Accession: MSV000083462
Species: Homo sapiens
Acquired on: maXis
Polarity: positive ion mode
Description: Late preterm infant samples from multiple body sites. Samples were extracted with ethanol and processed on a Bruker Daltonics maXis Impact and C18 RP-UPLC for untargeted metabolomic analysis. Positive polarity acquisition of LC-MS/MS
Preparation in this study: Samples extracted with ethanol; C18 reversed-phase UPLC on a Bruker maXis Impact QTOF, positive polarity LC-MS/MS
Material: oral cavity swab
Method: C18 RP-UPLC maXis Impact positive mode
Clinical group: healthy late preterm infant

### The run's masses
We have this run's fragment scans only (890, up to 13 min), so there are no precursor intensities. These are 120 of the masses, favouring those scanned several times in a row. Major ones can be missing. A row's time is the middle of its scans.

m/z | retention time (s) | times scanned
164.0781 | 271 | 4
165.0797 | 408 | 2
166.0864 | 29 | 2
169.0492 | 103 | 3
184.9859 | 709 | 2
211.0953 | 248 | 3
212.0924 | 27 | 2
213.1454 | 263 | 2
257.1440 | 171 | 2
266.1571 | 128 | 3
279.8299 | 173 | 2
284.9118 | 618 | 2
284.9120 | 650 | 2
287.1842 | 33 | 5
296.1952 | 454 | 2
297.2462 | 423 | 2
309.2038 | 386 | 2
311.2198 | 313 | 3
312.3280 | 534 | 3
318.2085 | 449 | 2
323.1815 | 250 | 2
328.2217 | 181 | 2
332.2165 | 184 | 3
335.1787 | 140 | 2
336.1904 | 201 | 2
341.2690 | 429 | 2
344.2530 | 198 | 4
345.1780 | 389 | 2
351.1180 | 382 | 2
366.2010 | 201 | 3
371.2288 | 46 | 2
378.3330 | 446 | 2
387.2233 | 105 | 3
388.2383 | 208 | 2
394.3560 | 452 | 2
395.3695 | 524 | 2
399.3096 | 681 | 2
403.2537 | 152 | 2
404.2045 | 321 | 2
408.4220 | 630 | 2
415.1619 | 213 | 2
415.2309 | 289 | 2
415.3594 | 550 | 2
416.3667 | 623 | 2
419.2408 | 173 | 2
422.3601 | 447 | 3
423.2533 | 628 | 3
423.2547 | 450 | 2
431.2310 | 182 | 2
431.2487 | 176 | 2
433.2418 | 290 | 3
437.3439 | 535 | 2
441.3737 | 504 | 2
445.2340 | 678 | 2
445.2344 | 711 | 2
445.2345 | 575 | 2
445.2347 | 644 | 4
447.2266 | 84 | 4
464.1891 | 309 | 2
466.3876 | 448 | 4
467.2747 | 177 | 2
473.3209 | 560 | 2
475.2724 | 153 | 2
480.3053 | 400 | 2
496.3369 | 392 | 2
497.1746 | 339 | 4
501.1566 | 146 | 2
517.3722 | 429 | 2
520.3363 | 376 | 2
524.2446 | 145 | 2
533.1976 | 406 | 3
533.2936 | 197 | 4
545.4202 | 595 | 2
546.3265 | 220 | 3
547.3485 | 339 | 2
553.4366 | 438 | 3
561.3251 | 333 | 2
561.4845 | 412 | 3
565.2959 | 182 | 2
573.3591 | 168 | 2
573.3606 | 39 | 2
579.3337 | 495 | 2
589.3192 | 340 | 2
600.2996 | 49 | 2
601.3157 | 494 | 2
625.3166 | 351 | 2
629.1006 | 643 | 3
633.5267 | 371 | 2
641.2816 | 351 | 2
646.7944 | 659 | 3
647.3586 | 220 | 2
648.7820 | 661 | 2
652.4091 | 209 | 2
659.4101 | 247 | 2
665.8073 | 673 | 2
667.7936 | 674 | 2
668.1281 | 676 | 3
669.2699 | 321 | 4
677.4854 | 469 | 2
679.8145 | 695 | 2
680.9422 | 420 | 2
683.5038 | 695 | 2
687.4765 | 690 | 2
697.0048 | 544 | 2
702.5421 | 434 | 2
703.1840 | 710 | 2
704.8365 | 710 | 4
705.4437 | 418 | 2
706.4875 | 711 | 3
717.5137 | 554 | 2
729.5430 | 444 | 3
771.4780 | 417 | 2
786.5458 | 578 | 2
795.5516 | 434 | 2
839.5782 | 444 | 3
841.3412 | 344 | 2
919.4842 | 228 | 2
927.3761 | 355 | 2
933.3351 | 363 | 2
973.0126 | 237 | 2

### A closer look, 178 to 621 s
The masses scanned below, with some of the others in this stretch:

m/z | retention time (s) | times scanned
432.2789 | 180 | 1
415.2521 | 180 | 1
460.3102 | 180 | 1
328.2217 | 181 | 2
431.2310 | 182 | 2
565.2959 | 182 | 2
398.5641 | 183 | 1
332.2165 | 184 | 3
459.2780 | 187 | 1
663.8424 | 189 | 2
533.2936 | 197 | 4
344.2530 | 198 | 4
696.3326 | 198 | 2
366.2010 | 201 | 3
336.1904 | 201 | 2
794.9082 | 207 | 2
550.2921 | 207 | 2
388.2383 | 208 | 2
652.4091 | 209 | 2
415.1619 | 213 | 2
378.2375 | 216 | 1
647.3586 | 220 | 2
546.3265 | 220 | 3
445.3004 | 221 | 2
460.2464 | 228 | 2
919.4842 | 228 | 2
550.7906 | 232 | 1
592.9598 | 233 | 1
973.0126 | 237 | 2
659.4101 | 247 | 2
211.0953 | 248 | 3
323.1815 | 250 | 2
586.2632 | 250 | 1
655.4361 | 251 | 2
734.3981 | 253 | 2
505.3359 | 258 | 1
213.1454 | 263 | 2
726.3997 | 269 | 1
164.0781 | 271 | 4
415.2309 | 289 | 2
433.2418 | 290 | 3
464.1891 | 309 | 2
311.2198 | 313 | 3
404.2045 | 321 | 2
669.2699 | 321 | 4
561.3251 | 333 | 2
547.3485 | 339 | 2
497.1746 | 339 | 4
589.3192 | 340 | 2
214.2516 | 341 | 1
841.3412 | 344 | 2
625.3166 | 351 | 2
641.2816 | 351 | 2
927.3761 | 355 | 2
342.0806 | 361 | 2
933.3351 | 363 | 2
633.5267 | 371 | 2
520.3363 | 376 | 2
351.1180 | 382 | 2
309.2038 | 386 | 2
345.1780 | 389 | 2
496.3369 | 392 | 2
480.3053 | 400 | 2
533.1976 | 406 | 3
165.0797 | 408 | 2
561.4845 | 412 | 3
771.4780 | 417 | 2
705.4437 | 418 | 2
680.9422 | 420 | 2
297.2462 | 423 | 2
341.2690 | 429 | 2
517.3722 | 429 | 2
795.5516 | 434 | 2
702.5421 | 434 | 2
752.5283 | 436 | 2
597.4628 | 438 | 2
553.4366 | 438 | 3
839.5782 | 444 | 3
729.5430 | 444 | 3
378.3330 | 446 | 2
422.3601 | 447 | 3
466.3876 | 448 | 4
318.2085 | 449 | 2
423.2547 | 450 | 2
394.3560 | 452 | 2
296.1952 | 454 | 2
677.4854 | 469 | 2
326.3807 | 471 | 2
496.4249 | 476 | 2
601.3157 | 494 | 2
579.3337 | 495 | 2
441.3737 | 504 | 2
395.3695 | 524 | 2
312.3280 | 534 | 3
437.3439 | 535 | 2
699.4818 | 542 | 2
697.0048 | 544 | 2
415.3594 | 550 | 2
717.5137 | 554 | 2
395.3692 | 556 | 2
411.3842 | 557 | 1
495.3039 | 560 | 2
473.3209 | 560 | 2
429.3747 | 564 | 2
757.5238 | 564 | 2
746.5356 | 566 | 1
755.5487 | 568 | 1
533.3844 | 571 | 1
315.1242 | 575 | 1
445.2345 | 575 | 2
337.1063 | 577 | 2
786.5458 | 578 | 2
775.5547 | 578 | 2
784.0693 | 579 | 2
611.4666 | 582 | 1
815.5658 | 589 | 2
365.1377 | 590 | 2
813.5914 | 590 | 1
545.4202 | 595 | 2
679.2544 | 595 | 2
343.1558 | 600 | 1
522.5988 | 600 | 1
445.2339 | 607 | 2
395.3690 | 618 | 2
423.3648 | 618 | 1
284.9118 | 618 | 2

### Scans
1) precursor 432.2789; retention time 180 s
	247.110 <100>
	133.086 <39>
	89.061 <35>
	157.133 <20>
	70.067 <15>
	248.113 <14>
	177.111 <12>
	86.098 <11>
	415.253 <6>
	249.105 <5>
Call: The ion is C18H42NO10+. Much of the strong signal is not assigned to this ion.

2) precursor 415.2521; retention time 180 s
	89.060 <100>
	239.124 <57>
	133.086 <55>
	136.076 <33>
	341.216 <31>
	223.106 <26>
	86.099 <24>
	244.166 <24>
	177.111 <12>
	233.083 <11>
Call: Likely Nonaethylene glycol, OCCOCCOCCOCCOCCOCCOCCOCCOCCO (C18H38O10, [M+H]+). This scan alone may not settle the call.
Structure candidates for C18H38O10 [M+H]+, most likely first:
  Nonaethylene glycol, OCCOCCOCCOCCOCCOCCOCCOCCOCCO 0.76
  something else 0.24

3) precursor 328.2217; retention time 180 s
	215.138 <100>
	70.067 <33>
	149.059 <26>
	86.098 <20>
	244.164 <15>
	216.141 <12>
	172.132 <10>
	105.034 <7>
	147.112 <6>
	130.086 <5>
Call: Likely formula C16H29N3O4 ([M+H]+, ion C16H30N3O4+).
Structure candidates for C16H29N3O4 [M+H]+, most likely first:
  Ile-Pro-Val, CCC(C)C(N)C(=O)N1CCCC1C(=O)NC(C(=O)O)C(C)C 0.11
  Leu-Pro-Val, CC(C)CC(N)C(=O)N1CCCC1C(=O)NC(C(=O)O)C(C)C 0.03
  Diprotin B, CC(C)CC(NC(=O)C1CCCN1C(=O)C(N)C(C)C)C(=O)O 0.03
  something else 0.83

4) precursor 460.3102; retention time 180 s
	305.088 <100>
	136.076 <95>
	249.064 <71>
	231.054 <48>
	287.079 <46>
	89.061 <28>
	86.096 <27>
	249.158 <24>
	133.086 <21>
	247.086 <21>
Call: Tentative composition C20H46NO10+. This scan alone may not settle the call.

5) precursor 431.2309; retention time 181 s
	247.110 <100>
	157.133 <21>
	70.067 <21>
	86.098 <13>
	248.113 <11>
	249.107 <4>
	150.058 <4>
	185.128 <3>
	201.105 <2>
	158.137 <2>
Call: Likely formula C19H34N4O5S ([M+H]+, ion C19H35N4O5S+). Likely class: Polypeptides.
Structure candidates for C19H34N4O5S [M+H]+, most likely first:
  CCC(C)C(NC(=O)C(C)N)C(=O)N1CCCC1C(=O)NC(CCSC)C(=O)O 0.26
  CSCCC(NC(=O)C1CCCN1C(=O)C(CC(C)C)NC(=O)C(C)N)C(=O)O 0.16
  something else 0.58

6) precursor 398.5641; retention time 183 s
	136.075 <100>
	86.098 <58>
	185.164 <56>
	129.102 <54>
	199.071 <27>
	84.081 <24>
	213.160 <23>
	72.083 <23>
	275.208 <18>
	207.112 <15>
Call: Small ions: 86.098 C5H12N+, 84.081 C5H10N+. Commonly read as 86.098 (leucine or isoleucine immonium), 84.081 (lysine or pipecolate immonium), though other structures fit.

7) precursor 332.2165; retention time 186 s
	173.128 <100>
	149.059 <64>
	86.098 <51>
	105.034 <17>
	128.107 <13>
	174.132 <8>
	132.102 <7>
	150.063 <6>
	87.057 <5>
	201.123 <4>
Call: Likely formula C15H29N3O5 ([M+H]+, ion C15H30N3O5+). Likely class: Carboxylic acids and derivatives.
Structure candidates for C15H29N3O5 [M+H]+, most likely first:
  Ser-Ile-Ile, CCC(C)C(NC(=O)C(NC(=O)C(N)CO)C(C)CC)C(=O)O 0.16
  Ser-Ile-Leu, CCC(C)C(NC(=O)C(N)CO)C(=O)NC(CC(C)C)C(=O)O 0.10
  Ser-Leu-Leu, CC(C)CC(NC(=O)C(CC(C)C)NC(=O)C(N)CO)C(=O)O 0.04
  Ser-Leu-Ile, CCC(C)C(NC(=O)C(CC(C)C)NC(=O)C(N)CO)C(=O)O 0.04
  something else 0.66

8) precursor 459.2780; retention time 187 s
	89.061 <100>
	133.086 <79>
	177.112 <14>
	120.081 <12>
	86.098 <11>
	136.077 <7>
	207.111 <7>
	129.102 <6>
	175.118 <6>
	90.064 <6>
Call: Small ions: 120.081 C8H10N+, 89.061 C4H9O2+, 86.098 C5H12N+. Commonly read as 89.061 (polyethylene glycol unit), though other structures fit.

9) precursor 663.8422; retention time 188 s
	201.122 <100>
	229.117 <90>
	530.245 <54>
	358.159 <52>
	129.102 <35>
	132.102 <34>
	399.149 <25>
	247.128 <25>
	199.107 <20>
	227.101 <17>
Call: No confident match or formula.

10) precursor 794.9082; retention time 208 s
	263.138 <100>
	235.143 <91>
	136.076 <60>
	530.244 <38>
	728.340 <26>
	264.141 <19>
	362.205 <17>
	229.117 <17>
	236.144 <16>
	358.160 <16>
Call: Not annotated.

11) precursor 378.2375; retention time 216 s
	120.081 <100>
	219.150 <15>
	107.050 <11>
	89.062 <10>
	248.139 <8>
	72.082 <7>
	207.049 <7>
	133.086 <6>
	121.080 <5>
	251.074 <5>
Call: Likely formula C20H31N3O4 ([M+H]+, ion C20H32N3O4+).
Structure candidates for C20H31N3O4 [M+H]+, most likely first:
  Phe-Ile-Val, CCC(C)C(NC(=O)C(N)Cc1ccccc1)C(=O)NC(C(=O)O)C(C)C 0.10
  Phe-Val-Ile, CCC(C)C(NC(=O)C(NC(=O)C(N)Cc1ccccc1)C(C)C)C(=O)O 0.08
  Phe-Leu-Val, CC(C)CC(NC(=O)C(N)Cc1ccccc1)C(=O)NC(C(=O)O)C(C)C 0.07
  Phe-Val-Leu, CC(C)CC(NC(=O)C(NC(=O)C(N)Cc1ccccc1)C(C)C)C(=O)O 0.07
  Val-Phe-Leu, CC(C)CC(NC(=O)C(Cc1ccccc1)NC(=O)C(N)C(C)C)C(=O)O 0.05
  something else 0.63

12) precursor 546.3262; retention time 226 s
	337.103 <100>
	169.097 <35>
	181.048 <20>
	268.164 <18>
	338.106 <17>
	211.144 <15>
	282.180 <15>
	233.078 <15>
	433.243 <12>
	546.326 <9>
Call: [M+H]+ of C28H43N5O6; a weak lead is CCC(C)C(N)C(=O)N1CCCC1C(=O)NC(C)C(=O)NC(C(=O)NC(Cc1ccccc1)C(=O)O)C(C)C or something close to it.
Structure candidates for C28H43N5O6 [M+H]+, most likely first:
  CCC(C)C(N)C(=O)N1CCCC1C(=O)NC(C)C(=O)NC(C(=O)NC(Cc1ccccc1)C(=O)O)C(C)C 0.24
  CC(C)CC(N)C(=O)N1CCCC1C(=O)NC(C)C(=O)NC(C(=O)NC(Cc1ccccc1)C(=O)O)C(C)C (in silico) 0.04
  something else 0.72

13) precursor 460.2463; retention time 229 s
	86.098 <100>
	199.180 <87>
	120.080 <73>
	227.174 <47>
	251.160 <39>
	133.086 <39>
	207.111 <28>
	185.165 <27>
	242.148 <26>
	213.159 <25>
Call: Small ions: 86.098 C5H12N+. Commonly read as 86.098 (leucine or isoleucine immonium), though other structures fit. Ranked ion formulas (unconfirmed): C21H38N3O6S+, score 0.10.

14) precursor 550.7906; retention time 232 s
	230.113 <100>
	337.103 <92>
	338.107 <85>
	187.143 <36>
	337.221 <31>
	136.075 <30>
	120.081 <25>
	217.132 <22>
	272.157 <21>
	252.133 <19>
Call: Not annotated.

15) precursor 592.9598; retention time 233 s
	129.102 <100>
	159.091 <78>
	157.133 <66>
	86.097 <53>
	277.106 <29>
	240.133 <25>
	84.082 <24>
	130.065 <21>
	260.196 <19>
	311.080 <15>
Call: Small ions: 86.097 C5H12N+, 84.082 C5H10N+. Commonly read as 86.097 (leucine or isoleucine immonium), 84.082 (lysine or pipecolate immonium), though other structures fit.

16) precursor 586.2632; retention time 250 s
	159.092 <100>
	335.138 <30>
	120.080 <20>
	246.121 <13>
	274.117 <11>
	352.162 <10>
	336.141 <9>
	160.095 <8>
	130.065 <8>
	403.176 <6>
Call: Likely formula C32H35N5O6 ([M+H]+, ion C32H36N5O6+). Likely class: Polypeptides.

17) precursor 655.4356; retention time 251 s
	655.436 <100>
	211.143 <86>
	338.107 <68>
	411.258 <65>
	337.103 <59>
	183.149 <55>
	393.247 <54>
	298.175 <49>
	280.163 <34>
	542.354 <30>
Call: Likely formula C32H58N6O8 ([M+H]+, ion C32H59N6O8+). This scan alone may not settle the call.

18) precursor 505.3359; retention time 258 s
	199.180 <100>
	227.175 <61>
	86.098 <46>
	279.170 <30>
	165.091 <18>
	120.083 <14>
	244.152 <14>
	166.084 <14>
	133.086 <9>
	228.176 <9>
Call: [M+H]+ of C27H44N4O5; a weak lead is CC(C)CC(N)C(=O)NC(CC(C)C)C(=O)NC(CC(C)C)C(=O)NC(Cc1ccccc1)C(=O)O or something close to it. Likely class: Polypeptides.
Structure candidates for C27H44N4O5 [M+H]+, most likely first:
  CC(C)CC(N)C(=O)NC(CC(C)C)C(=O)NC(CC(C)C)C(=O)NC(Cc1ccccc1)C(=O)O 0.15
  CCC(C)C(N)C(=O)NC(C(=O)NC(C(=O)NC(Cc1ccccc1)C(=O)O)C(C)CC)C(C)CC 0.06
  something else 0.79

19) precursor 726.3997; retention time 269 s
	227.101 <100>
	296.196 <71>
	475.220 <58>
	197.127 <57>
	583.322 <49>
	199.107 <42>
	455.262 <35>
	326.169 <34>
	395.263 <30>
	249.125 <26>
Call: Not annotated.

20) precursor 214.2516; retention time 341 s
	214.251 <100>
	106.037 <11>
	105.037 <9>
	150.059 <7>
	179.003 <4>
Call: The ion is C14H32N+. This scan alone may not settle the call.

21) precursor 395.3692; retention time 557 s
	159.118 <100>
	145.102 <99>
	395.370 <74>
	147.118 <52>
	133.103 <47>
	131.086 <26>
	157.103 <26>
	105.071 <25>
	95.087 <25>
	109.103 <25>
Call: Likely formula C29H50O2 ([M+H-2H2O]+, ion C29H47+). Likely class: Steroids and steroid derivatives.

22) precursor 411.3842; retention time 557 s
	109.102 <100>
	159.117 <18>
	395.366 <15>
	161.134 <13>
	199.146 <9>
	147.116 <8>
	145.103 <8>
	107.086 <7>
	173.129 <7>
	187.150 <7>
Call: Likely formula C26H50O3 ([M+H]+, ion C26H51O3+). This scan alone may not settle the call.

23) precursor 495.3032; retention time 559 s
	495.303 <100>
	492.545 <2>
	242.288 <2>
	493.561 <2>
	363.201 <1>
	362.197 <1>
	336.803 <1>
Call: The ion is C29H45NaO3P+. Another ion of the same compound would help confirm this.

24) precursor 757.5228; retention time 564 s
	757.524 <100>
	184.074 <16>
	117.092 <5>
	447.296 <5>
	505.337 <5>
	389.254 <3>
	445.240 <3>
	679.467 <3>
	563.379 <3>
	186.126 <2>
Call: Tentative composition C42H75N2NaO6P+. Another ion of the same compound would help confirm this.

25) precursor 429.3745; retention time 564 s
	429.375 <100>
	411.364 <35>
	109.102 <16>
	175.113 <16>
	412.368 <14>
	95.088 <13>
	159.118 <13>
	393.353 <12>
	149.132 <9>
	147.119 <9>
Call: Precursor loses H2O to 411.364, 2 H2O to 393.353. Likely formula C29H48O2 ([M+H]+, ion C29H49O2+). Likely class: Steroids and steroid derivatives. This scan alone may not settle the call.
Structure candidates for C29H48O2 [M+H]+, most likely first:
  CCC(CCC(C)C1CCC2C3C(=O)C=C4CC(O)CCC4(C)C3CCC12C)C(C)C 0.27
  CCC(CCC(C)C1CCC2C3C(C=O)=C4CC(O)CCC4(C)C3CCC12C)C(C)C 0.08
  Stigmastane-3,6-dione, CCC(CCC(C)C1CCC2C3CC(=O)C4CC(=O)CCC4(C)C3CCC12C)C(C)C 0.04
  CCC(CCC(C)C1CCC2C3C(=O)C(=O)C4CCCCC4(C)C3CCC12C)C(C)C 0.03
  something else 0.58

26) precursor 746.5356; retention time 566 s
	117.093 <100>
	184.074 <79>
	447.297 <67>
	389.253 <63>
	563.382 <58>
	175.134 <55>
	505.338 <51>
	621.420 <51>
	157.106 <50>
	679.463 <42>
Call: Not annotated.

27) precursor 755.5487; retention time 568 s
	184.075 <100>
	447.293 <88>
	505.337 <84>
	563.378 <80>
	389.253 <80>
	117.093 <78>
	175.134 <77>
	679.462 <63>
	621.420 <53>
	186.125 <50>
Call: Small ions: 117.093 C6H13O2+.

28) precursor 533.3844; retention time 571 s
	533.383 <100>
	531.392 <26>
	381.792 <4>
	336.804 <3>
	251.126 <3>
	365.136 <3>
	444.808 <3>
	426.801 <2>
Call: Tentative composition C30H54NaO6+. Another ion of the same compound would help confirm this.

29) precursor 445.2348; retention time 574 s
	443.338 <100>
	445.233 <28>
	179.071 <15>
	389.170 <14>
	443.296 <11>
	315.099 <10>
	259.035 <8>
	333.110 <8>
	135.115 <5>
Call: Tentative composition C20H39NaO7P+. This scan alone may not settle the call. Much of the strong signal is not assigned to this ion.

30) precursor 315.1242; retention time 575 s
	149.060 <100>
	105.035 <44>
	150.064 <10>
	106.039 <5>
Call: Likely Diethylene glycol dibenzoate, O=C(OCCOCCOC(=O)c1ccccc1)c1ccccc1 or a close isomer (C18H18O5, [M+H]+).
Structure candidates for C18H18O5 [M+H]+, most likely first:
  Diethylene glycol dibenzoate, O=C(OCCOCCOC(=O)c1ccccc1)c1ccccc1 0.45
  something else 0.55

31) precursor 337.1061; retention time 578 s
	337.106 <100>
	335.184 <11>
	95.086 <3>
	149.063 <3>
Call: Tentative composition C18H18NaO5+. This scan alone may not settle the call.

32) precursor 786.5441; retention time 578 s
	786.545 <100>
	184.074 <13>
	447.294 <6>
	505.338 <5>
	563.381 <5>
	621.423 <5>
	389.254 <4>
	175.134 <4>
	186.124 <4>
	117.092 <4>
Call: Tentative composition C44H78NNaO7P+. Another ion of the same compound would help confirm this.

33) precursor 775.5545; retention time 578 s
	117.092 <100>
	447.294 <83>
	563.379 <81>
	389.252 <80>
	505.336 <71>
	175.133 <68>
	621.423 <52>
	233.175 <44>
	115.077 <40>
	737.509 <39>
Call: No annotation.

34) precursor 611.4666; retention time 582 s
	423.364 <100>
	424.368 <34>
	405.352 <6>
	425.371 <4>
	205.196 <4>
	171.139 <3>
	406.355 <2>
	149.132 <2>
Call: Likely formula C39H62O5 ([M+H]+, ion C39H63O5+). Likely class: Prenol lipids.

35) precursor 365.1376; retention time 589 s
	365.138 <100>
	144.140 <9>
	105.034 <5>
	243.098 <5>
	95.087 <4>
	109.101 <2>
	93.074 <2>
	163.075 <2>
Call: Tentative composition C20H22NaO5+. This scan alone may not settle the call.

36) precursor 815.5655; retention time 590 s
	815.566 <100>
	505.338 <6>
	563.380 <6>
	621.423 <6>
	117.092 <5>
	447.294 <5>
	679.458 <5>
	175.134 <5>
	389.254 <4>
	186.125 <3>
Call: Unknown.

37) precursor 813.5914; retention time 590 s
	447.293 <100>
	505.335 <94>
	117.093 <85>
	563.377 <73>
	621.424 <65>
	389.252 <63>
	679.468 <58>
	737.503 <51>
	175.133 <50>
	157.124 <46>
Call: Small ions: 157.124 C9H17O2+, 117.093 C6H13O2+.

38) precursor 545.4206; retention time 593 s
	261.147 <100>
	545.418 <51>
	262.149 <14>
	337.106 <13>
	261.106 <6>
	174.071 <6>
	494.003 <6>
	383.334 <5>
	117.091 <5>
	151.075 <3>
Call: Likely formula C32H58O5 ([M+Na]+, ion C32H58NaO5+).
Structure candidates for C32H58O5 [M+Na]+, most likely first:
  CCCCCCCCCCCCCCCCCC(=O)OC1CCC(C)C23OC(C)C(CC(O)C12C)C3O (in silico) 0.04
  CCCCCCCCCCCCCCCCCC(=O)OC1CCC(O)C2CC(=O)OC(C)CCCCC12 (in silico) 0.03
  CCCCCCCCCCCCCCCCCOC1OC2OC3(C)CCC4C(C)CCC(C1C)C24OO3 (in silico) 0.03
  something else 0.90

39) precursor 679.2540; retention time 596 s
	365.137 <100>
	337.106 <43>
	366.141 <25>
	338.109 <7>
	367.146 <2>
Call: Ranked ion formulas (unconfirmed): C31H44NaO15+, score 0.11; C28H43N2O17+, score 0.09.

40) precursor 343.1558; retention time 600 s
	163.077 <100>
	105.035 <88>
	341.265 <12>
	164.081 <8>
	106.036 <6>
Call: Likely formula C20H22O5 ([M+H]+, ion C20H23O5+). This scan alone may not settle the call.

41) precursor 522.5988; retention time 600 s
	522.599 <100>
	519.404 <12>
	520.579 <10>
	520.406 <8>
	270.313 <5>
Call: The ion is C36H76N+. This scan alone may not settle the call.

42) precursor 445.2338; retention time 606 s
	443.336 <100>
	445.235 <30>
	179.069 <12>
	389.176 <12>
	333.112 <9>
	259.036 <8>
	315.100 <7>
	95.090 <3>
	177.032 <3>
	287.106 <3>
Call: Precursor loses C4H8 to 389.176. Tentative composition C20H39NaO7P+. This scan alone may not settle the call. Much of the strong signal is not assigned to this ion.

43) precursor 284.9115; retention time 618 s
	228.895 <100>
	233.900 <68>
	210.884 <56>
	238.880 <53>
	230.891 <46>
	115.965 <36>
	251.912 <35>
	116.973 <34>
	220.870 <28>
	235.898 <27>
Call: Likely inorganic or metal-containing ion.

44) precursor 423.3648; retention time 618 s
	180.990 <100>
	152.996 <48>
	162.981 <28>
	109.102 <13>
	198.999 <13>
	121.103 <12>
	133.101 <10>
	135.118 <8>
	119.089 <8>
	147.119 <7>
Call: Small ions: 135.118 C10H15+, 121.103 C9H13+, 109.102 C8H13+.

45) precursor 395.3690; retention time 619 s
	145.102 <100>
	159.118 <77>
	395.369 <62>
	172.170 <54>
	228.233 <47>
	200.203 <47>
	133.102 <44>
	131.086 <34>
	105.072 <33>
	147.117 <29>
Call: Likely formula C29H50O2 ([M+H-2H2O]+, ion C29H47+). Likely class: Steroids and steroid derivatives. This scan alone may not settle the call.

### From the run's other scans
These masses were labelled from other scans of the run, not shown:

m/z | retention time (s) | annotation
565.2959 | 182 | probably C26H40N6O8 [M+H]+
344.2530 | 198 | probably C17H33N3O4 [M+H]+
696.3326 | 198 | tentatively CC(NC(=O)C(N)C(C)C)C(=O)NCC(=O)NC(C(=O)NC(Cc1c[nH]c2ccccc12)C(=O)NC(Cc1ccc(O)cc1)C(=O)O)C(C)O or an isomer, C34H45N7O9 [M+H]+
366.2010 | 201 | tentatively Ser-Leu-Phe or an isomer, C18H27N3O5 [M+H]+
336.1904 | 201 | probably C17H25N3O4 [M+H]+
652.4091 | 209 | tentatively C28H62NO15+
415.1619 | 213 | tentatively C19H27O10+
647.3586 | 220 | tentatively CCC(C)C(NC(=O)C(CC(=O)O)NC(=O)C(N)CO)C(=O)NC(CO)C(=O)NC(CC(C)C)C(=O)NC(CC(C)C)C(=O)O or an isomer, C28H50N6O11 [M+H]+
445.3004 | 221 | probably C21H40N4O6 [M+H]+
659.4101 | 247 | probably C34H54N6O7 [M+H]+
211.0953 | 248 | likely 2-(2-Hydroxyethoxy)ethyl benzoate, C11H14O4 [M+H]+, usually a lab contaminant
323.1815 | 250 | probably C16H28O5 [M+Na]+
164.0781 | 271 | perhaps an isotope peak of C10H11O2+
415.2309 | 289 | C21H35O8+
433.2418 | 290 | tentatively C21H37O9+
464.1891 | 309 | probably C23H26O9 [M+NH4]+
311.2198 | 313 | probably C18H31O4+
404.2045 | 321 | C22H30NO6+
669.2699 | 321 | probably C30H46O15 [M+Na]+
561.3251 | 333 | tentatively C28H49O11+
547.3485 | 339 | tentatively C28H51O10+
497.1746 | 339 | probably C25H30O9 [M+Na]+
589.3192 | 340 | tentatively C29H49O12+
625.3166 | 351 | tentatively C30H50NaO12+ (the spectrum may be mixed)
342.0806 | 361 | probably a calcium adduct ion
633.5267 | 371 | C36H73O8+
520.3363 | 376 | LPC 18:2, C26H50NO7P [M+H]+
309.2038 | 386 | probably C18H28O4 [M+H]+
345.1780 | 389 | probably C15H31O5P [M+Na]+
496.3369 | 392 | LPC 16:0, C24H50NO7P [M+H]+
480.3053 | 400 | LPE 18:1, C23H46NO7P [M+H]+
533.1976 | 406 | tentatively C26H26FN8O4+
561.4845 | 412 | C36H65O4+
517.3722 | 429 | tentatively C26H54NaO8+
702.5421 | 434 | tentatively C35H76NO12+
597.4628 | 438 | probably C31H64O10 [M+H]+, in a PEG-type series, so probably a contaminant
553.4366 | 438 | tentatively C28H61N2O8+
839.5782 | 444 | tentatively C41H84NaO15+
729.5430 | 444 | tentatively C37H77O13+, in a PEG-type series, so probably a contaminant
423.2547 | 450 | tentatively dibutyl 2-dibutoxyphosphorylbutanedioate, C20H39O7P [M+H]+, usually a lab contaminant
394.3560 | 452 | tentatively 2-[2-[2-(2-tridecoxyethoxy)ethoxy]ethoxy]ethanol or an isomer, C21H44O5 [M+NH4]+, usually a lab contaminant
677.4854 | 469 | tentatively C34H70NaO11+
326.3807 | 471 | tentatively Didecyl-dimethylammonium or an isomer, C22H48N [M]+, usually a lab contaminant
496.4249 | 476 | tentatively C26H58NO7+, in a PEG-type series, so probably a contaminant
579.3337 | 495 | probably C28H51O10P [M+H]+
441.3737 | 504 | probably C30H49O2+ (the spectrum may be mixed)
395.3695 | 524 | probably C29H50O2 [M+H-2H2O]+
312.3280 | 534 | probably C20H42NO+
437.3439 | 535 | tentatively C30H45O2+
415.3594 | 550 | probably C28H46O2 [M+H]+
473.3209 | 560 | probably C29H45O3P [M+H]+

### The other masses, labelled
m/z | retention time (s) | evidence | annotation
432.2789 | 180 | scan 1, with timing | probably [M+NH4]+ of the molecule that gives 415.2521 (likely Nonaethylene glycol), usually a lab contaminant
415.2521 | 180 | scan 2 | likely Nonaethylene glycol, C18H38O10 [M+H]+, usually a lab contaminant
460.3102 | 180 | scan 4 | tentatively C20H46NO10+
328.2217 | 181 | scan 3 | probably C16H29N3O4 [M+H]+
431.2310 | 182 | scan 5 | probably C19H34N4O5S [M+H]+
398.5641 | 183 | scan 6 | no label
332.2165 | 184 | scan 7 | probably C15H29N3O5 [M+H]+
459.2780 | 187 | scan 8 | no label
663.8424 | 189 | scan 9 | no label
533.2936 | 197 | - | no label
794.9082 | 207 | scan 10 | no label
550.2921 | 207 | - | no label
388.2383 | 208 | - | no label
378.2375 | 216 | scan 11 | probably C20H31N3O4 [M+H]+
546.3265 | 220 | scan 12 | tentatively CCC(C)C(N)C(=O)N1CCCC1C(=O)NC(C)C(=O)NC(C(=O)NC(Cc1ccccc1)C(=O)O)C(C)C or an isomer, C28H43N5O6 [M+H]+
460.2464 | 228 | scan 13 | no label
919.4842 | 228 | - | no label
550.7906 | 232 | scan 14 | no label
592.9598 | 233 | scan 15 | no label
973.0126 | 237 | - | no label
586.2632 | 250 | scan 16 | probably C32H35N5O6 [M+H]+
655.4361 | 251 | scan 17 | probably C32H58N6O8 [M+H]+
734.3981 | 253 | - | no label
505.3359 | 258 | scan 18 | tentatively CC(C)CC(N)C(=O)NC(CC(C)C)C(=O)NC(CC(C)C)C(=O)NC(Cc1ccccc1)C(=O)O or an isomer, C27H44N4O5 [M+H]+
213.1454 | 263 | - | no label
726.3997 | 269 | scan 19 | no label
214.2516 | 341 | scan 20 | probably C14H32N+
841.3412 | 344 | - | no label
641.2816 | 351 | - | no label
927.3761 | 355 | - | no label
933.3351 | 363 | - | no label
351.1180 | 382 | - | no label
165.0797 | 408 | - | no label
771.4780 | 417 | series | probably an ethoxylated polymer, one of a series with steps of C2H4O
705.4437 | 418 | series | probably an ethoxylated polymer, one of a series with steps of C2H4O
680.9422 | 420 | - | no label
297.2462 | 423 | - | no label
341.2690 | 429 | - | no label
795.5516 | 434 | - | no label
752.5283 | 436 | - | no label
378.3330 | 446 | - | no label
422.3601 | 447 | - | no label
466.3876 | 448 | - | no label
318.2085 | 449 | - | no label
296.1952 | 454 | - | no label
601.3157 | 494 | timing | probably [M+Na]+ of the molecule that gives 579.3337 (C28H51O10P)
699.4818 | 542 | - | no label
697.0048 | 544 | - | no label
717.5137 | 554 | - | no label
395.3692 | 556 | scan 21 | probably C29H50O2 [M+H-2H2O]+
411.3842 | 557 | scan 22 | probably C26H50O3 [M+H]+
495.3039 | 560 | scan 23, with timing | probably [M+Na]+ of the molecule that gives 473.3209 (C29H45O3P)
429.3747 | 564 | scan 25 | probably C29H48O2 [M+H]+
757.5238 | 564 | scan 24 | tentatively C42H75N2NaO6P+
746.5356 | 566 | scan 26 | no label
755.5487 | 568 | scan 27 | no label
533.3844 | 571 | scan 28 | tentatively C30H54NaO6+
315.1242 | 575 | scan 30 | likely Diethylene glycol dibenzoate or an isomer, C18H18O5 [M+H]+, usually a lab contaminant
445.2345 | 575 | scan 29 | tentatively C20H39NaO7P+ (the spectrum may be mixed)
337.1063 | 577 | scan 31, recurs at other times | tentatively C18H18NaO5+ (perhaps background, or a peak's tail)
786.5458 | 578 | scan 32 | tentatively C44H78NNaO7P+
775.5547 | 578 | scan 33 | no label
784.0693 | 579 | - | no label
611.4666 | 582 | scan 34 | probably C39H62O5 [M+H]+
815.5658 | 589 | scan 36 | no label
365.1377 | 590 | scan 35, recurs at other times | tentatively C20H22NaO5+ (perhaps background, or a peak's tail)
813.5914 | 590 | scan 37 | no label
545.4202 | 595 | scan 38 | probably C32H58O5 [M+Na]+
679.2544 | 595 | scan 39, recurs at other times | no label (perhaps background, or a peak's tail)
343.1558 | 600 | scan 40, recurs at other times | probably C20H22O5 [M+H]+ (perhaps background, or a peak's tail)
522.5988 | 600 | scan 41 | probably C36H76N+
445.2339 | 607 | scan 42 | tentatively C20H39NaO7P+ (the spectrum may be mixed)
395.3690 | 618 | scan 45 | probably C29H50O2 [M+H-2H2O]+
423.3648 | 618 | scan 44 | no label
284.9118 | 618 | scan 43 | probably an inorganic or metal-containing ion

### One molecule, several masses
- At 180 s, 2 masses probably come from one molecule, likely Nonaethylene glycol (C18H38O10), usually a lab contaminant: 415.2521 [M+H]+ and 432.2789 [M+NH4]+.
- At 495 s, 2 masses probably come from one molecule, C28H51O10P: 579.3337 [M+H]+ and 601.3157 [M+Na]+.
- At 560 s, 2 masses probably come from one molecule, C29H45O3P: 473.3209 [M+H]+ and 495.3039 [M+Na]+.